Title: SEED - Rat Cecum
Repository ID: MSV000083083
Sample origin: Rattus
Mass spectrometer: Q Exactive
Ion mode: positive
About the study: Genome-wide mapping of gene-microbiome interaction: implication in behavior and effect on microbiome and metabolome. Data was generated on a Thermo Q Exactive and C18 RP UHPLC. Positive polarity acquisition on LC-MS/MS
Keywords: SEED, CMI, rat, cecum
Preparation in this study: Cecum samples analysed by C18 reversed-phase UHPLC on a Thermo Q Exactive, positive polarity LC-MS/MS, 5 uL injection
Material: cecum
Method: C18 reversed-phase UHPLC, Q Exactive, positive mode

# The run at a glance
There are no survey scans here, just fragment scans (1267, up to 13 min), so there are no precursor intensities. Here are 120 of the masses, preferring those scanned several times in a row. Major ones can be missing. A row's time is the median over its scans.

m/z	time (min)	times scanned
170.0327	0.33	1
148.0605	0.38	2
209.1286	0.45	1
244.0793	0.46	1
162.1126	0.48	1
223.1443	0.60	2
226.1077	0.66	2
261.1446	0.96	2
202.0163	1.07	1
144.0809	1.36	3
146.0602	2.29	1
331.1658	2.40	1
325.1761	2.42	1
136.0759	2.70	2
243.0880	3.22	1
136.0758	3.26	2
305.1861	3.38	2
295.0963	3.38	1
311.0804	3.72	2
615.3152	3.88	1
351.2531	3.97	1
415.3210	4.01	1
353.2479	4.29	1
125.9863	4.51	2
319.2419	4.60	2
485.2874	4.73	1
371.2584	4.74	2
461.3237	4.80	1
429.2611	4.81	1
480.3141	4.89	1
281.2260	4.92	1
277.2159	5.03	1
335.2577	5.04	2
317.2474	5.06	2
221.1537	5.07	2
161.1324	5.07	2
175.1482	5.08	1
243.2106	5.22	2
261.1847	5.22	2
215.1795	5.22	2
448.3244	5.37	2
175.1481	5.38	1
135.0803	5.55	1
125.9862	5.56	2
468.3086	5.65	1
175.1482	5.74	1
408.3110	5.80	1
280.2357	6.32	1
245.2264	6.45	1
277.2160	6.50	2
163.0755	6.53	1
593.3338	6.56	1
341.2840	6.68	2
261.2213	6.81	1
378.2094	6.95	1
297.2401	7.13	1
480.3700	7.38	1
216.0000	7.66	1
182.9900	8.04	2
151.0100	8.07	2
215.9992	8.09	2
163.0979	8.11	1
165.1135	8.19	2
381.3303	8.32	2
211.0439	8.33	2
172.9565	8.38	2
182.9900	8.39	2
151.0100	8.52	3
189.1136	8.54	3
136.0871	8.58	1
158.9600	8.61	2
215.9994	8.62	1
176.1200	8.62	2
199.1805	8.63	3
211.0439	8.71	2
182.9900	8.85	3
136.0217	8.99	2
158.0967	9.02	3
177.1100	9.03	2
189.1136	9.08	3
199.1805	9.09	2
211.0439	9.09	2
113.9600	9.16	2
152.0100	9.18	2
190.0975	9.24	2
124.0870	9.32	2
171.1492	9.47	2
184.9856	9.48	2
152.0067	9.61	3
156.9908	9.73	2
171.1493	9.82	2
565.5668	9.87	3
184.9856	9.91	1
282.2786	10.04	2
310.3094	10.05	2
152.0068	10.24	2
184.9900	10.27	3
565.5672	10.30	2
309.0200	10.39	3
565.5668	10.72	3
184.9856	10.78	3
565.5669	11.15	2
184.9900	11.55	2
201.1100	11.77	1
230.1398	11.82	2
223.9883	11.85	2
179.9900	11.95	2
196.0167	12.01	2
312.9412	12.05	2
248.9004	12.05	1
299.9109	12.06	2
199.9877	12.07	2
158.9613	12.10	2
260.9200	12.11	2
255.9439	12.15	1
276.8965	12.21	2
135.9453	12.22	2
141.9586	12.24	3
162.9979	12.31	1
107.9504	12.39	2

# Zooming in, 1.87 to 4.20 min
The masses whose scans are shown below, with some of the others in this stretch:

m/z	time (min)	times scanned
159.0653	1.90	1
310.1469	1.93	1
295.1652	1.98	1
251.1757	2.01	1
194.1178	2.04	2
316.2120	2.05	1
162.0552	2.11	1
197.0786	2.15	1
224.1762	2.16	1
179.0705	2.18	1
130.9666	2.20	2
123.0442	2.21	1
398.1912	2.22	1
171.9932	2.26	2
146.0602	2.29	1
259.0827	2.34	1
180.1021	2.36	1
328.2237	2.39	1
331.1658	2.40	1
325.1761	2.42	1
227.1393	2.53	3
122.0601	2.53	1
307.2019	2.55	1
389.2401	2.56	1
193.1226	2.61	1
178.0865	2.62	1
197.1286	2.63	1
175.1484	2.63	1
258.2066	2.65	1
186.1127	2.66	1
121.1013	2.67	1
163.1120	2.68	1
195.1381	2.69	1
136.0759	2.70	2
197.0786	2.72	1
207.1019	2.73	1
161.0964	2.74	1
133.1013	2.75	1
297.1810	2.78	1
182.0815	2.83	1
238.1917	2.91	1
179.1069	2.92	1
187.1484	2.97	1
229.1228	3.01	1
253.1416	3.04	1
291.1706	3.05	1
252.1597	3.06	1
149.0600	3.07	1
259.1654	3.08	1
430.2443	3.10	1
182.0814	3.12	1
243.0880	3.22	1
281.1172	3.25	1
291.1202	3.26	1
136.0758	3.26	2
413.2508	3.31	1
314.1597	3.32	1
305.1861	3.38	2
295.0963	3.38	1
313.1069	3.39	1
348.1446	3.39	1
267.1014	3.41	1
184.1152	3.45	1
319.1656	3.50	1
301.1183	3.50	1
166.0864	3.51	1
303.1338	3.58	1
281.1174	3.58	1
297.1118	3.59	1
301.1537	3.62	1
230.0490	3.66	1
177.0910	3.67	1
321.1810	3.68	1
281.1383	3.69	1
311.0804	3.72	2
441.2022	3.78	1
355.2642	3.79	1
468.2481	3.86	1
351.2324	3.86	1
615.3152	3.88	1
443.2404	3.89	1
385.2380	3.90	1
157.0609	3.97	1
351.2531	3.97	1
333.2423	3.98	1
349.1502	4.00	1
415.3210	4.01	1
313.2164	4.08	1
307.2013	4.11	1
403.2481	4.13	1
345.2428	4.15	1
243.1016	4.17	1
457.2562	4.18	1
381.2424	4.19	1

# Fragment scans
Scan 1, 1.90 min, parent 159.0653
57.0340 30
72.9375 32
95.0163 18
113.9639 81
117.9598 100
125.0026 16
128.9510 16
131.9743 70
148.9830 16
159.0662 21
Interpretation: Ion formula probably C7H11O4+. A better scan would help confirm this. Much of the strong signal is not assigned to this ion.

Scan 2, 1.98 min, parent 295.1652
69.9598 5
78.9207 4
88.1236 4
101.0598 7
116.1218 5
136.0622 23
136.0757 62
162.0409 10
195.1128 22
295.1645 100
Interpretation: C15H23N2O4+; most likely C15H22N2O4 as [M+H]+. No structure assigned. A better scan would help confirm this. Estimated probability 0.79.
Chance of each structure for C15H22N2O4 [M+H]+:
- H-Tyr-Ile-OH, CCC(C)C(NC(=O)C(N)Cc1ccc(O)cc1)C(=O)O 0.29
- not listed 0.71
Fragment ions:
- m/z 101.0598 C5H9O2+ loss of C10H14N2O2
- m/z 136.0757 C8H10NO+ loss of C7H13NO3
- m/z 195.1128 C10H15N2O2+ loss of C5H8O2
- m/z 295.1645 precursor

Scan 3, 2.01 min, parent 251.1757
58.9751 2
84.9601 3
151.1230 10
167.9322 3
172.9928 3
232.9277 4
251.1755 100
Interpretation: The ion is C14H23N2O2+. A better scan would help confirm this.

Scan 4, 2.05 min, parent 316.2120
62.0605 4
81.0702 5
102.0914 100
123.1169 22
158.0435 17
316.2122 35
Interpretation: Ion formula probably C16H30NO5+. A better scan would help confirm this. Estimated probability 0.88.
Chance of each structure for C16H29NO5 [M+H]+:
- COC(=O)CCC(=O)OCCN1C(C)(C)CC(O)CC1(C)C 0.14
- C=C(CC(=O)OC)OOCCN1C(C)(C)CC(O)CC1(C)C 0.04
- not listed 0.82
Fragment ions:
- m/z 81.0702 C6H9+
- m/z 102.0914 C5H12NO+
- m/z 123.1169 C9H15+ loss of C7H15NO5
- m/z 316.2122 precursor

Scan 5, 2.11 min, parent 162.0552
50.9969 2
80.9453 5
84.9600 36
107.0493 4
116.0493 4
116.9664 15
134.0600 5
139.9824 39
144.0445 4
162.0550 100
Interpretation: Ion formula probably C9H8NO2+.

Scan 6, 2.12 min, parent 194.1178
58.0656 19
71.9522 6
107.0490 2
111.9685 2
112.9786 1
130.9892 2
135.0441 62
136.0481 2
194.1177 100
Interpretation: [M]+ of C11H16NO2; best candidate, uncertain: (4-carboxyphenyl)methyl-trimethylazanium, C[N+](C)(C)Cc1ccc(C(=O)O)cc1. Estimated probability 0.57.
Chance of each structure for C11H16NO2 [M]+:
- (4-carboxyphenyl)methyl-trimethylazanium, C[N+](C)(C)Cc1ccc(C(=O)O)cc1 0.57
- (3-carboxyphenyl)methyl-trimethylazanium, C[N+](C)(C)Cc1cccc(C(=O)O)c1 0.06
- not listed 0.37
Fragment ions:
- m/z 58.0656 C3H8N+ loss of C8H8O2
- m/z 135.0441 C8H7O2+ loss of C3H9N
- m/z 194.1177 precursor

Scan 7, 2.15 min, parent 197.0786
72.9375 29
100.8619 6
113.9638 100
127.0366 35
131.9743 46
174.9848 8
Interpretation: Ion formula probably C8H14NaO4+. A better scan would help confirm this. Much of the strong signal is not assigned to this ion.

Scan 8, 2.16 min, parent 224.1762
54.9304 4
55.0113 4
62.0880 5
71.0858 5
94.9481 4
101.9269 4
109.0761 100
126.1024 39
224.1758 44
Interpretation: C12H22N3O+; most likely C12H21N3O as [M+H]+. No structure assigned. Estimated probability 0.72.
Chance of each structure for C12H21N3O [M+H]+:
- 2,3-dimethyl-N-[2-(3-methylimidazol-4-yl)ethyl]butanamide, CC(C)C(C)C(=O)NCCc1cncn1C 0.08
- CCCCCC(=O)NC(C)Cc1cnc[nH]1 (in silico) 0.04
- N-[3-(1H-imidazol-2-yl)propyl]-3-methylpentanamide, CCC(C)CC(=O)NCCCc1ncc[nH]1 0.04
- not listed 0.84
Fragment ions:
- m/z 71.0858 C5H11+ loss of C7H11N3O
- m/z 109.0761 C6H9N2+ loss of C6H13NO
- m/z 126.1024 C6H12N3+ loss of C6H10O
- m/z 224.1758 precursor

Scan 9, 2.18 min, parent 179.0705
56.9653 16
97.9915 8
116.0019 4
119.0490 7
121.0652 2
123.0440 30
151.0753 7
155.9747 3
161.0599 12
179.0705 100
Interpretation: C10H11O3+; most likely C10H10O3 as [M+H]+. No structure assigned. Estimated probability 0.76.
Chance of each structure for C10H10O3 [M+H]+:
- 5,6-dihydroxy-2-methyl-2,3-dihydroinden-1-one, CC1Cc2cc(O)c(O)cc2C1=O 0.09
- Coniferyl aldehyde, COc1cc(C=CC=O)ccc1O 0.05
- not listed 0.86
Fragment ions:
- m/z 119.0490 C8H7O+ loss of C2H4O2
- m/z 121.0652 C8H9O+ loss of C2H2O2
- m/z 123.0440 C7H7O2+ loss of C3H4O
- m/z 151.0753 C9H11O2+ loss of CO
- m/z 161.0599 C10H9O2+ loss of H2O
- m/z 179.0705 precursor

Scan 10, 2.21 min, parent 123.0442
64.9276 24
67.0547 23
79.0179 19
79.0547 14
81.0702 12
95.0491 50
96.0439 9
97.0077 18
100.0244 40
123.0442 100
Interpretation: The ion is C7H7O2+.

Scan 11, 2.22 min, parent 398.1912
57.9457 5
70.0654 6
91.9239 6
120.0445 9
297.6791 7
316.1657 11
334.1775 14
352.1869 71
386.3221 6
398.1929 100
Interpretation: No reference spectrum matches. Tentative formulas, best first: C18H28N3O7+, score 0.24. Losses from the precursor: CH2O2 to 352.1869. Low-mass fragments fit 70.0654 C4H8N+.

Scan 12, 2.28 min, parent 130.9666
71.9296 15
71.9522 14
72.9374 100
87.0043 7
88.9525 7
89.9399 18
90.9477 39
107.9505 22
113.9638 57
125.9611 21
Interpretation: Likely inorganic or metal-containing ion. Estimated probability 0.80.

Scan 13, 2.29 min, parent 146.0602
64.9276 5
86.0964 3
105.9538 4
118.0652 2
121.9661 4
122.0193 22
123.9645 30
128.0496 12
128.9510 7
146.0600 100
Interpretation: The ion is C9H8NO+.

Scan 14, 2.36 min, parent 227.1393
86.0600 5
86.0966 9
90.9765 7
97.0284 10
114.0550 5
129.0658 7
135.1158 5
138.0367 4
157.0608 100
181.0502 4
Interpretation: [M+H]+ of C11H18N2O3; best candidate, uncertain: pentobarbital, CCCC(C)C1(CC)C(=O)NC(=O)NC1=O. Estimated probability 0.60.
Chance of each structure for C11H18N2O3 [M+H]+:
- pentobarbital, CCCC(C)C1(CC)C(=O)NC(=O)NC1=O 0.60
- Amobarbital, CCC1(CCC(C)C)C(=O)N=C(O)NC1=O 0.14
- 5-ethyl-5-pentan-3-yl-1,3-diazinane-2,4,6-trione, CCC(CC)C1(CC)C(=O)NC(=O)NC1=O 0.08
- not listed 0.18
Fragment ions:
- m/z 86.0600 C4H8NO+ loss of C7H11NO2
- m/z 86.0966 C5H12N+ loss of C6H7NO3
- m/z 97.0284 C5H5O2+ loss of C6H14N2O
- m/z 114.0550 C5H8NO2+ loss of C6H11NO
- m/z 129.0658 C5H9N2O2+ loss of C6H10O
- m/z 157.0608 C6H9N2O3+ loss of C5H10

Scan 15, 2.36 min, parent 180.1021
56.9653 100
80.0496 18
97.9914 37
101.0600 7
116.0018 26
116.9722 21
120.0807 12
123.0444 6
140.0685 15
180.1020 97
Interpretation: Ion formula probably C10H14NO2+. Much of the strong signal is not assigned to this ion.

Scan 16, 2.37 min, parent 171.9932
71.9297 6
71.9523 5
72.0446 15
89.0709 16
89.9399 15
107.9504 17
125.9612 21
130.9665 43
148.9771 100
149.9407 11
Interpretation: Likely inorganic or metal-containing ion. Estimated probability 0.80.

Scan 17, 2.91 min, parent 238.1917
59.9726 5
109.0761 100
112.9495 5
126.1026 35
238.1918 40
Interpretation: C13H24N3O+; most likely C13H23N3O as [M+H]+. No structure assigned. Estimated probability 0.87.
Chance of each structure for C13H23N3O [M+H]+:
- N-[3-(1H-imidazol-2-yl)propyl]heptanamide, CCCCCCC(=O)NCCCc1ncc[nH]1 0.22
- N-[3-(1H-imidazol-5-yl)propyl]heptanamide, CCCCCCC(=O)NCCCc1cnc[nH]1 0.03
- not listed 0.75
Fragment ions:
- m/z 109.0761 C6H9N2+ loss of C7H15NO
- m/z 126.1026 C6H12N3+ loss of C7H12O
- m/z 238.1918 precursor

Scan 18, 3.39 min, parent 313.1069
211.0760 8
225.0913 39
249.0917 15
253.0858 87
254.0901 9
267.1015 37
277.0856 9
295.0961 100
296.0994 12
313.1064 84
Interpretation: C18H17O5+; most likely C18H16O5 as [M+H]+. No structure assigned. Estimated probability 0.90.
Fragment ions:
- m/z 211.0760 C14H11O2+ loss of C4H6O3
- m/z 225.0913 C15H13O2+ loss of C3H4O3
- m/z 249.0917 C17H13O2+ loss of CH2O2 + H2O
- m/z 253.0858 C16H13O3+ loss of C2H4O2
- m/z 267.1015 C17H15O3+ loss of CH2O2
- m/z 277.0856 C18H13O3+ loss of 2 H2O
- m/z 295.0961 C18H15O4+ loss of H2O
- m/z 313.1064 precursor

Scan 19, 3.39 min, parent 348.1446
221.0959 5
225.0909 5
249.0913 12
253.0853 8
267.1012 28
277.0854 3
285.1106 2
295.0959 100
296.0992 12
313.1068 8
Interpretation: The ion is C18H22NO6+. Estimated probability 0.99.
Fragment ions:
- m/z 221.0959 C16H13O+
- m/z 225.0909 C15H13O2+ loss of C3H9NO4
- m/z 249.0913 C17H13O2+
- m/z 253.0853 C16H13O3+
- m/z 267.1012 C17H15O3+
- m/z 295.0959 C18H15O4+ loss of 2 H2O + NH3
- m/z 313.1068 C18H17O5+ loss of H2O + NH3

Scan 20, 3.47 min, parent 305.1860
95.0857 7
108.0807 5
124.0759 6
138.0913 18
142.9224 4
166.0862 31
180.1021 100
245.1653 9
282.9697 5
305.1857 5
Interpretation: The ion is C17H25N2O3+. Estimated probability 0.98.
Fragment ions:
- m/z 95.0857 C7H11+
- m/z 108.0807 C7H10N+ loss of C10H15NO3
- m/z 124.0759 C7H10NO+ loss of C10H15NO2
- m/z 138.0913 C8H12NO+ loss of C9H13NO2
- m/z 166.0862 C9H12NO2+ loss of C8H13NO
- m/z 180.1021 C10H14NO2+ loss of C7H11NO
- m/z 245.1653 C15H21N2O+ loss of C2H4O2
- m/z 305.1857 precursor

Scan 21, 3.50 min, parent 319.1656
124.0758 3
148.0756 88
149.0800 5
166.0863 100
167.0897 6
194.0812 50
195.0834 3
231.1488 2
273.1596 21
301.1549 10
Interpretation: C17H23N2O4+; most likely C17H22N2O4 as [M+H]+. No structure assigned. Estimated probability 0.95.
Fragment ions:
- m/z 148.0756 C9H10NO+ loss of C8H13NO3
- m/z 166.0863 C9H12NO2+ loss of C8H11NO2
- m/z 194.0812 C10H12NO3+ loss of C7H11NO
- m/z 273.1596 C16H21N2O2+ loss of CH2O2
- m/z 301.1549 C17H21N2O3+ loss of H2O

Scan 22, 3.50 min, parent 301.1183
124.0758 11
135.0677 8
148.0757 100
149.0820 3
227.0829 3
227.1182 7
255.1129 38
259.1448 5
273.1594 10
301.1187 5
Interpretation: C16H17N2O4+; most likely C16H16N2O4 as [M+H]+. No structure assigned. Estimated probability 0.88.
Fragment ions:
- m/z 124.0758 C7H10NO+ loss of C9H7NO3
- m/z 148.0757 C9H10NO+ loss of C7H7NO3
- m/z 227.1182 C14H15N2O+ loss of C2H2O3
- m/z 255.1129 C15H15N2O2+ loss of CH2O2
- m/z 301.1187 precursor

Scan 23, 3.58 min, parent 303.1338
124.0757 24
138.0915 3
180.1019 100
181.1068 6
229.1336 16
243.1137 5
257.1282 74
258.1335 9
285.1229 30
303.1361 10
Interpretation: C16H19N2O4+; most likely C16H18N2O4 as [M+H]+. No structure assigned. Estimated probability 0.93.
Chance of each structure for C16H18N2O4 [M+H]+:
- C=CC1=C(C)C(=CC2=C(C)C(CCC(=O)O)C(=O)N2)NC1=O 0.17
- not listed 0.83
Fragment ions:
- m/z 124.0757 C7H10NO+ loss of C9H9NO3
- m/z 180.1019 C10H14NO2+ loss of C6H5NO2
- m/z 229.1336 C14H17N2O+ loss of C2H2O3
- m/z 243.1137 C14H15N2O2+ loss of C2H4O2
- m/z 257.1282 C15H17N2O2+ loss of CH2O2
- m/z 285.1229 C16H17N2O3+ loss of H2O
- m/z 303.1361 precursor

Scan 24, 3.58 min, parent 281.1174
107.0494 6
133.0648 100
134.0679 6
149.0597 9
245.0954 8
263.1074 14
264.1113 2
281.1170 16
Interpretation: The ion is C18H17O3+. Estimated probability 0.98.
Fragment ions:
- m/z 107.0494 C7H7O+ loss of C11H10O2
- m/z 133.0648 C9H9O+ loss of C9H8O2
- m/z 149.0597 C9H9O2+ loss of C9H8O
- m/z 245.0954 C18H13O+ loss of 2 H2O
- m/z 263.1074 C18H15O2+ loss of H2O
- m/z 281.1170 precursor

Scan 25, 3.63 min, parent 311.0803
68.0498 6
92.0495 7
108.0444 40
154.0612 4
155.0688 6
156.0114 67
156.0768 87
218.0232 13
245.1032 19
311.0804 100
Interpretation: Neutral formula C12H14N4O4S ([M+H]+); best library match Sulfadimethoxine, SMILES COc1cc(NS(=O)(=O)c2ccc(N)cc2)nc(OC)n1. Could also be Sulfadoxine (COc1ncnc(NS(=O)(=O)c2ccc(N)cc2)c1OC). Class: Benzene and substituted derivatives.
Fragment ions:
- m/z 92.0495 C6H6N+
- m/z 108.0444 C6H6NO+
- m/z 154.0612 C6H8N3O2+ loss of C6H7NO2S
- m/z 156.0114 C6H6NO2S+ loss of C6H9N3O2
- m/z 156.0768 C6H10N3O2+ loss of C6H5NO2S
- m/z 218.0232 C6H8N3O4S+ loss of C6H7N
- m/z 245.1032 C12H13N4O2+ loss of H2O2S
- m/z 311.0804 precursor

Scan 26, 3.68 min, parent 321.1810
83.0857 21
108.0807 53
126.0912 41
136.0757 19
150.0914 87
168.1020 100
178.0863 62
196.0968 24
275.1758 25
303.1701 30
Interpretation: C17H25N2O4+; most likely C17H24N2O4 as [M+H]+. No structure assigned. Estimated probability 0.92.
Fragment ions:
- m/z 83.0857 C6H11+
- m/z 108.0807 C7H10N+
- m/z 126.0912 C7H12NO+ loss of C10H13NO3
- m/z 136.0757 C8H10NO+ loss of C9H15NO3
- m/z 150.0914 C9H12NO+ loss of C8H13NO3
- m/z 168.1020 C9H14NO2+ loss of C8H11NO2
- m/z 178.0863 C10H12NO2+ loss of C7H13NO2
- m/z 196.0968 C10H14NO3+ loss of C7H11NO
- m/z 275.1758 C16H23N2O2+ loss of CH2O2
- m/z 303.1701 C17H23N2O3+ loss of H2O

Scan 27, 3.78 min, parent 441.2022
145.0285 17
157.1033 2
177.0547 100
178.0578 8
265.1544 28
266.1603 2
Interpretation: C24H28N2O6, [M+H]+: Diferuloyl putrescine or an isomer (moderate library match). COc1cc(C=CC(=O)NCCCCNC(=O)C=Cc2ccc(O)c(OC)c2)ccc1O.
Fragment ions:
- m/z 145.0285 C9H5O2+
- m/z 177.0547 C10H9O3+
- m/z 265.1544 C14H21N2O3+ loss of C10H8O3

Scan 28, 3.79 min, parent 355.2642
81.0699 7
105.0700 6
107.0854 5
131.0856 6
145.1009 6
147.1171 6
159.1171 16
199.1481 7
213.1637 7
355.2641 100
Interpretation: The ion is C24H35O2+. Estimated probability 1.00. Likely class: Steroids and steroid derivatives.
Fragment ions:
- m/z 81.0699 C6H9+
- m/z 105.0700 C8H9+
- m/z 107.0854 C8H11+
- m/z 131.0856 C10H11+
- m/z 145.1009 C11H13+
- m/z 147.1171 C11H15+
- m/z 159.1171 C12H15+ loss of C12H20O2
- m/z 199.1481 C15H19+ loss of C9H16O2
- m/z 213.1637 C16H21+ loss of C8H14O2
- m/z 355.2641 precursor

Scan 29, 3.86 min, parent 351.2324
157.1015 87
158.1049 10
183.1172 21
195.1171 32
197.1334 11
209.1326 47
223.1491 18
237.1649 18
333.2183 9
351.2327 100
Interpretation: The ion is C24H31O2+. Estimated probability 0.96.
Fragment ions:
- m/z 157.1015 C12H13+ loss of C12H18O2
- m/z 183.1172 C14H15+ loss of C10H16O2
- m/z 195.1171 C15H15+ loss of C9H16O2
- m/z 197.1334 C15H17+ loss of C9H14O2
- m/z 209.1326 C16H17+ loss of C8H14O2
- m/z 223.1491 C17H19+ loss of C7H12O2
- m/z 237.1649 C18H21+ loss of C6H10O2
- m/z 351.2327 precursor

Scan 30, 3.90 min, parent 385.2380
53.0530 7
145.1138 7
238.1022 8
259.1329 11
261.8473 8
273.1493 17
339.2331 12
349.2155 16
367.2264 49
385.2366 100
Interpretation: The ion is C24H33O4+. Estimated probability 0.99. Likely class: Steroids and steroid derivatives.
Fragment ions:
- m/z 259.1329 C16H19O3+ loss of C8H14O
- m/z 273.1493 C17H21O3+ loss of C7H12O
- m/z 339.2331 C23H31O2+ loss of CH2O2
- m/z 349.2155 C24H29O2+ loss of 2 H2O
- m/z 367.2264 C24H31O3+ loss of H2O
- m/z 385.2366 precursor

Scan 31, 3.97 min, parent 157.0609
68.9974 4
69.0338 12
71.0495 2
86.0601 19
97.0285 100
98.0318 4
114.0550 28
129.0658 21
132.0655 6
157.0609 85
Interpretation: The ion is C6H9N2O3+. Estimated probability 1.00. Likely class: Diazines. May be an in-source fragment.
Fragment ions:
- m/z 68.9974 C3HO2+ loss of C3H8N2O
- m/z 69.0338 C4H5O+ loss of C2H4N2O2
- m/z 86.0601 C4H8NO+ loss of C2HNO2
- m/z 97.0285 C5H5O2+ loss of CH4N2O
- m/z 114.0550 C5H8NO2+ loss of HNCO
- m/z 129.0658 C5H9N2O2+ loss of CO
- m/z 157.0609 precursor

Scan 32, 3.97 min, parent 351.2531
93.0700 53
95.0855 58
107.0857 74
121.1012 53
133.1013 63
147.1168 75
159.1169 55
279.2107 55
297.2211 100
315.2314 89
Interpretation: C21H35O4+; most likely C21H34O4 as [M+H]+. No structure assigned. Estimated probability 0.95. Likely class: Steroids and steroid derivatives.
Chance of each structure for C21H34O4 [M+H]+:
- 3alpha,20alpha,21-Trihydroxy-5beta-pregnane-11-one, CC12CC(=O)C3C(CCC4CC(O)CCC43C)C1CCC2C(O)CO 0.30
- Pregnanetriolone, CC(O)C1(O)CCC2C3CCC4CC(O)CCC4(C)C3C(=O)CC21C 0.07
- not listed 0.63
Fragment ions:
- m/z 93.0700 C7H9+
- m/z 95.0855 C7H11+
- m/z 107.0857 C8H11+
- m/z 121.1012 C9H13+
- m/z 133.1013 C10H13+
- m/z 147.1168 C11H15+
- m/z 159.1169 C12H15+ loss of C9H20O4
- m/z 279.2107 C21H27+
- m/z 297.2211 C21H29O+ loss of 3 H2O
- m/z 315.2314 C21H31O2+ loss of 2 H2O

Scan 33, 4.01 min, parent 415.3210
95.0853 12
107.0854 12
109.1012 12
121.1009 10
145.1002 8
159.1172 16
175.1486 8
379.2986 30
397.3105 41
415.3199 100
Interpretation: The ion is C27H43O3+. Estimated probability 1.00. Likely class: Steroids and steroid derivatives.
Chance of each structure for C27H42O3 [M+H]+:
- CC1CCC2(OC1)OC1CC3C4CC=C5CC(O)CCC5(C)C4CCC3C1(C)C2C 0.09
- Pseudodiosgenin, CC1=C(CCC(C)CO)OC2CC3C4CC=C5CC(O)CCC5(C)C4CCC3(C)C12 0.05
- not listed 0.86
Fragment ions:
- m/z 95.0853 C7H11+
- m/z 107.0854 C8H11+
- m/z 109.1012 C8H13+
- m/z 121.1009 C9H13+
- m/z 159.1172 C12H15+
- m/z 175.1486 C13H19+
- m/z 379.2986 C27H39O+ loss of 2 H2O
- m/z 397.3105 C27H41O2+ loss of H2O
- m/z 415.3199 precursor

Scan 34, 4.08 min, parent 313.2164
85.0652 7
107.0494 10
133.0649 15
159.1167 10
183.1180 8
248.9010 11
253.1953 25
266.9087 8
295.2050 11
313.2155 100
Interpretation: The ion is C21H29O2+. Estimated probability 1.00.
Fragment ions:
- m/z 85.0652 C5H9O+
- m/z 107.0494 C7H7O+
- m/z 133.0649 C9H9O+ loss of C12H20O
- m/z 159.1167 C12H15+ loss of C9H14O2
- m/z 253.1953 C19H25+ loss of C2H4O2
- m/z 295.2050 C21H27O+ loss of H2O
- m/z 313.2155 precursor

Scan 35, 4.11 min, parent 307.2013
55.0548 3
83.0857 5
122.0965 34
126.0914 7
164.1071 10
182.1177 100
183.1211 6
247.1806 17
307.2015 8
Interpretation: Ion formula probably C17H27N2O3+. Estimated probability 0.51.
Fragment ions:
- m/z 83.0857 C6H11+
- m/z 122.0965 C8H12N+ loss of C9H15NO3
- m/z 126.0914 C7H12NO+ loss of C10H15NO2
- m/z 164.1071 C10H14NO+ loss of C7H13NO2
- m/z 182.1177 C10H16NO2+ loss of C7H11NO
- m/z 247.1806 C15H23N2O+ loss of C2H4O2
- m/z 307.2015 precursor

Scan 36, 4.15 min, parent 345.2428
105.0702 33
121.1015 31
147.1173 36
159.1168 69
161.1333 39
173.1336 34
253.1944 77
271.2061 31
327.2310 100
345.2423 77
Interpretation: Level 3: related to the [M+H-H2O]+ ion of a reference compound, CC1(C(=O)O)CCCC2(C)C1CCC13CC(CCC21)C1(CO)OC31, with +C2H4 (+28.0313 Da). Ion formula C22H33O3+. The link is tentative.
Fragment ions:
- m/z 105.0702 C8H9+
- m/z 121.1015 C9H13+
- m/z 147.1173 C11H15+ loss of C11H18O3
- m/z 159.1168 C12H15+ loss of C10H18O3
- m/z 161.1333 C12H17+ loss of C10H16O3
- m/z 253.1944 C19H25+ loss of C3H8O3
- m/z 271.2061 C19H27O+ loss of C3H6O2
- m/z 327.2310 C22H31O2+ loss of H2O
- m/z 345.2423 precursor

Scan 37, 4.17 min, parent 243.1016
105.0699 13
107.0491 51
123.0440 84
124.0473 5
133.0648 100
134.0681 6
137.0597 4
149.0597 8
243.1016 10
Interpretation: C15H14O3, seen as [M+H]+. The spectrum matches Equol, Oc1ccc(C2COc3cc(O)ccc3C2)cc1 (MSI level 2). Belongs to Phenylpropanoids and polyketides > Isoflavonoids.
Fragment ions:
- m/z 105.0699 C8H9+ loss of C7H6O3
- m/z 107.0491 C7H7O+ hydroxybenzyl
- m/z 123.0440 C7H7O2+ loss of C8H8O
- m/z 133.0648 C9H9O+ loss of C6H6O2
- m/z 137.0597 C8H9O2+ loss of C7H6O
- m/z 149.0597 C9H9O2+ (piece *C1COc2cc(O)ccc2C1)
- m/z 243.1016 precursor

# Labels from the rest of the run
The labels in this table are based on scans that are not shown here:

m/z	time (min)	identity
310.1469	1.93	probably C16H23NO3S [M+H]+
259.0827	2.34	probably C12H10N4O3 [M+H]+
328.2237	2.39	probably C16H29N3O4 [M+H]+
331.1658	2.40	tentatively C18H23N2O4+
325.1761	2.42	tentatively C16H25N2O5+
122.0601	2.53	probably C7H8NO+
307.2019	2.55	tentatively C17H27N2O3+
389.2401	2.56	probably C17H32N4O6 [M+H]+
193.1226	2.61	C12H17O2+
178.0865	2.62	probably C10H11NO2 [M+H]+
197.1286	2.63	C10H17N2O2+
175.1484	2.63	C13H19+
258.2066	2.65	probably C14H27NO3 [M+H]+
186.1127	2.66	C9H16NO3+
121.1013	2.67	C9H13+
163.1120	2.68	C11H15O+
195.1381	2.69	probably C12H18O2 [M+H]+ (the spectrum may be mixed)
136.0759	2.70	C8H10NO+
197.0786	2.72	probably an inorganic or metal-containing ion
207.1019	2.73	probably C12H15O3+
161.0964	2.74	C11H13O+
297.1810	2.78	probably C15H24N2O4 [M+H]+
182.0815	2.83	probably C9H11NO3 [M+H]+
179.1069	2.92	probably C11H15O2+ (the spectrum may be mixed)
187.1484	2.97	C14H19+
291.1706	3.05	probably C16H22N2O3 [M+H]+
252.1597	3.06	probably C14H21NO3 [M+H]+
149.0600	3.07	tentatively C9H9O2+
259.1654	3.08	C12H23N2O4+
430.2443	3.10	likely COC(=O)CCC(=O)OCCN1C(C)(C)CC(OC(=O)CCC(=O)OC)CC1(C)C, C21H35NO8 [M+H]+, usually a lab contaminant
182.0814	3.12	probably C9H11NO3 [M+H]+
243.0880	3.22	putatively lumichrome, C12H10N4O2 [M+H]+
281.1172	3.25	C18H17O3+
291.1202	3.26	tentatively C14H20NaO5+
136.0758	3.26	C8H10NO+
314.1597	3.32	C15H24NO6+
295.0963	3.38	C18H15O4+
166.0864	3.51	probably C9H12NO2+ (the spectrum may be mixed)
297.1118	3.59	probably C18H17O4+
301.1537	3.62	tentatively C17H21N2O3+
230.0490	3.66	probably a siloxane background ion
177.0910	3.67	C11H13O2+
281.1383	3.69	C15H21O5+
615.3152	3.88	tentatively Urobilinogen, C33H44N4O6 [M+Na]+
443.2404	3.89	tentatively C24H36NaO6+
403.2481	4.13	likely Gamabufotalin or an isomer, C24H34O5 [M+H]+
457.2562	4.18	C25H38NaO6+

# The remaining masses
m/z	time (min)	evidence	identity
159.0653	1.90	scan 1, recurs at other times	tentatively C7H11O4+ (the spectrum may be mixed) (perhaps background, or a peak's tail)
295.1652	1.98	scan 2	probably C15H22N2O4 [M+H]+
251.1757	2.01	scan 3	probably C14H23N2O2+
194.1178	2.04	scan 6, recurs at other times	tentatively (4-carboxyphenyl)methyl-trimethylazanium, C11H16NO2 [M]+, usually a lab contaminant (perhaps background, or a peak's tail)
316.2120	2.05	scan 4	tentatively C16H30NO5+
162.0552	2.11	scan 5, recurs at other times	tentatively C9H8NO2+ (perhaps background, or a peak's tail)
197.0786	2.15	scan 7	tentatively C8H14NaO4+ (the spectrum may be mixed)
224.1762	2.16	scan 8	probably C12H21N3O [M+H]+
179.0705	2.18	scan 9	probably C10H10O3 [M+H]+
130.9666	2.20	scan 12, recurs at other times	probably an inorganic or metal-containing ion (perhaps background, or a peak's tail)
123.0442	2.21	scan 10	probably C7H7O2+
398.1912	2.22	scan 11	no label
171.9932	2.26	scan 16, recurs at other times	probably an inorganic or metal-containing ion (perhaps background, or a peak's tail)
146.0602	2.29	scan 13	probably C9H8NO+
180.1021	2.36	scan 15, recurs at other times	tentatively C10H14NO2+ (the spectrum may be mixed) (perhaps background, or a peak's tail)
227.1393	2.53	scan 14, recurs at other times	tentatively pentobarbital, C11H18N2O3 [M+H]+ (perhaps background, or a peak's tail)
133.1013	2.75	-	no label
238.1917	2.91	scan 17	probably C13H23N3O [M+H]+
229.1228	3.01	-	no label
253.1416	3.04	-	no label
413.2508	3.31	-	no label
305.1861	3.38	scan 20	C17H25N2O3+
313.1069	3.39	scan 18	probably C18H16O5 [M+H]+
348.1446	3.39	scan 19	C18H22NO6+
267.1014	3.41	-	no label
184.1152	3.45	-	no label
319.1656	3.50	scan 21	probably C17H22N2O4 [M+H]+
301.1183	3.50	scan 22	probably C16H16N2O4 [M+H]+
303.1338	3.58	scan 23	probably C16H18N2O4 [M+H]+
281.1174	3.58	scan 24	C18H17O3+
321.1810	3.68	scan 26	probably C17H24N2O4 [M+H]+
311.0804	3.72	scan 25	putatively Sulfadimethoxine or an isomer, C12H14N4O4S [M+H]+, often an added standard
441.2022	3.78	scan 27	tentatively Diferuloyl putrescine or an isomer, C24H28N2O6 [M+H]+
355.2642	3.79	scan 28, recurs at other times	C24H35O2+ (perhaps background, or a peak's tail)
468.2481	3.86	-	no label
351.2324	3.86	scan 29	C24H31O2+
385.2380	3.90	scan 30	C24H33O4+
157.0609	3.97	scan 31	C6H9N2O3+
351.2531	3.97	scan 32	probably C21H34O4 [M+H]+
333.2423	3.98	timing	probably [M+H-H2O]+ of the molecule that gives 351.2531 (C21H34O4)
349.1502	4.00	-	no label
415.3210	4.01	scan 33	C27H43O3+
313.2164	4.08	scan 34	C21H29O2+
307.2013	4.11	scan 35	tentatively C17H27N2O3+
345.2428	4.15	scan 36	C22H33O3+
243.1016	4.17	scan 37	putatively Equol, C15H14O3 [M+H]+
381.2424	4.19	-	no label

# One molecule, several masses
- At 3.97 min, 2 masses probably come from one molecule, C21H34O4: 351.2531 [M+H]+ and 333.2423 [M+H-H2O]+.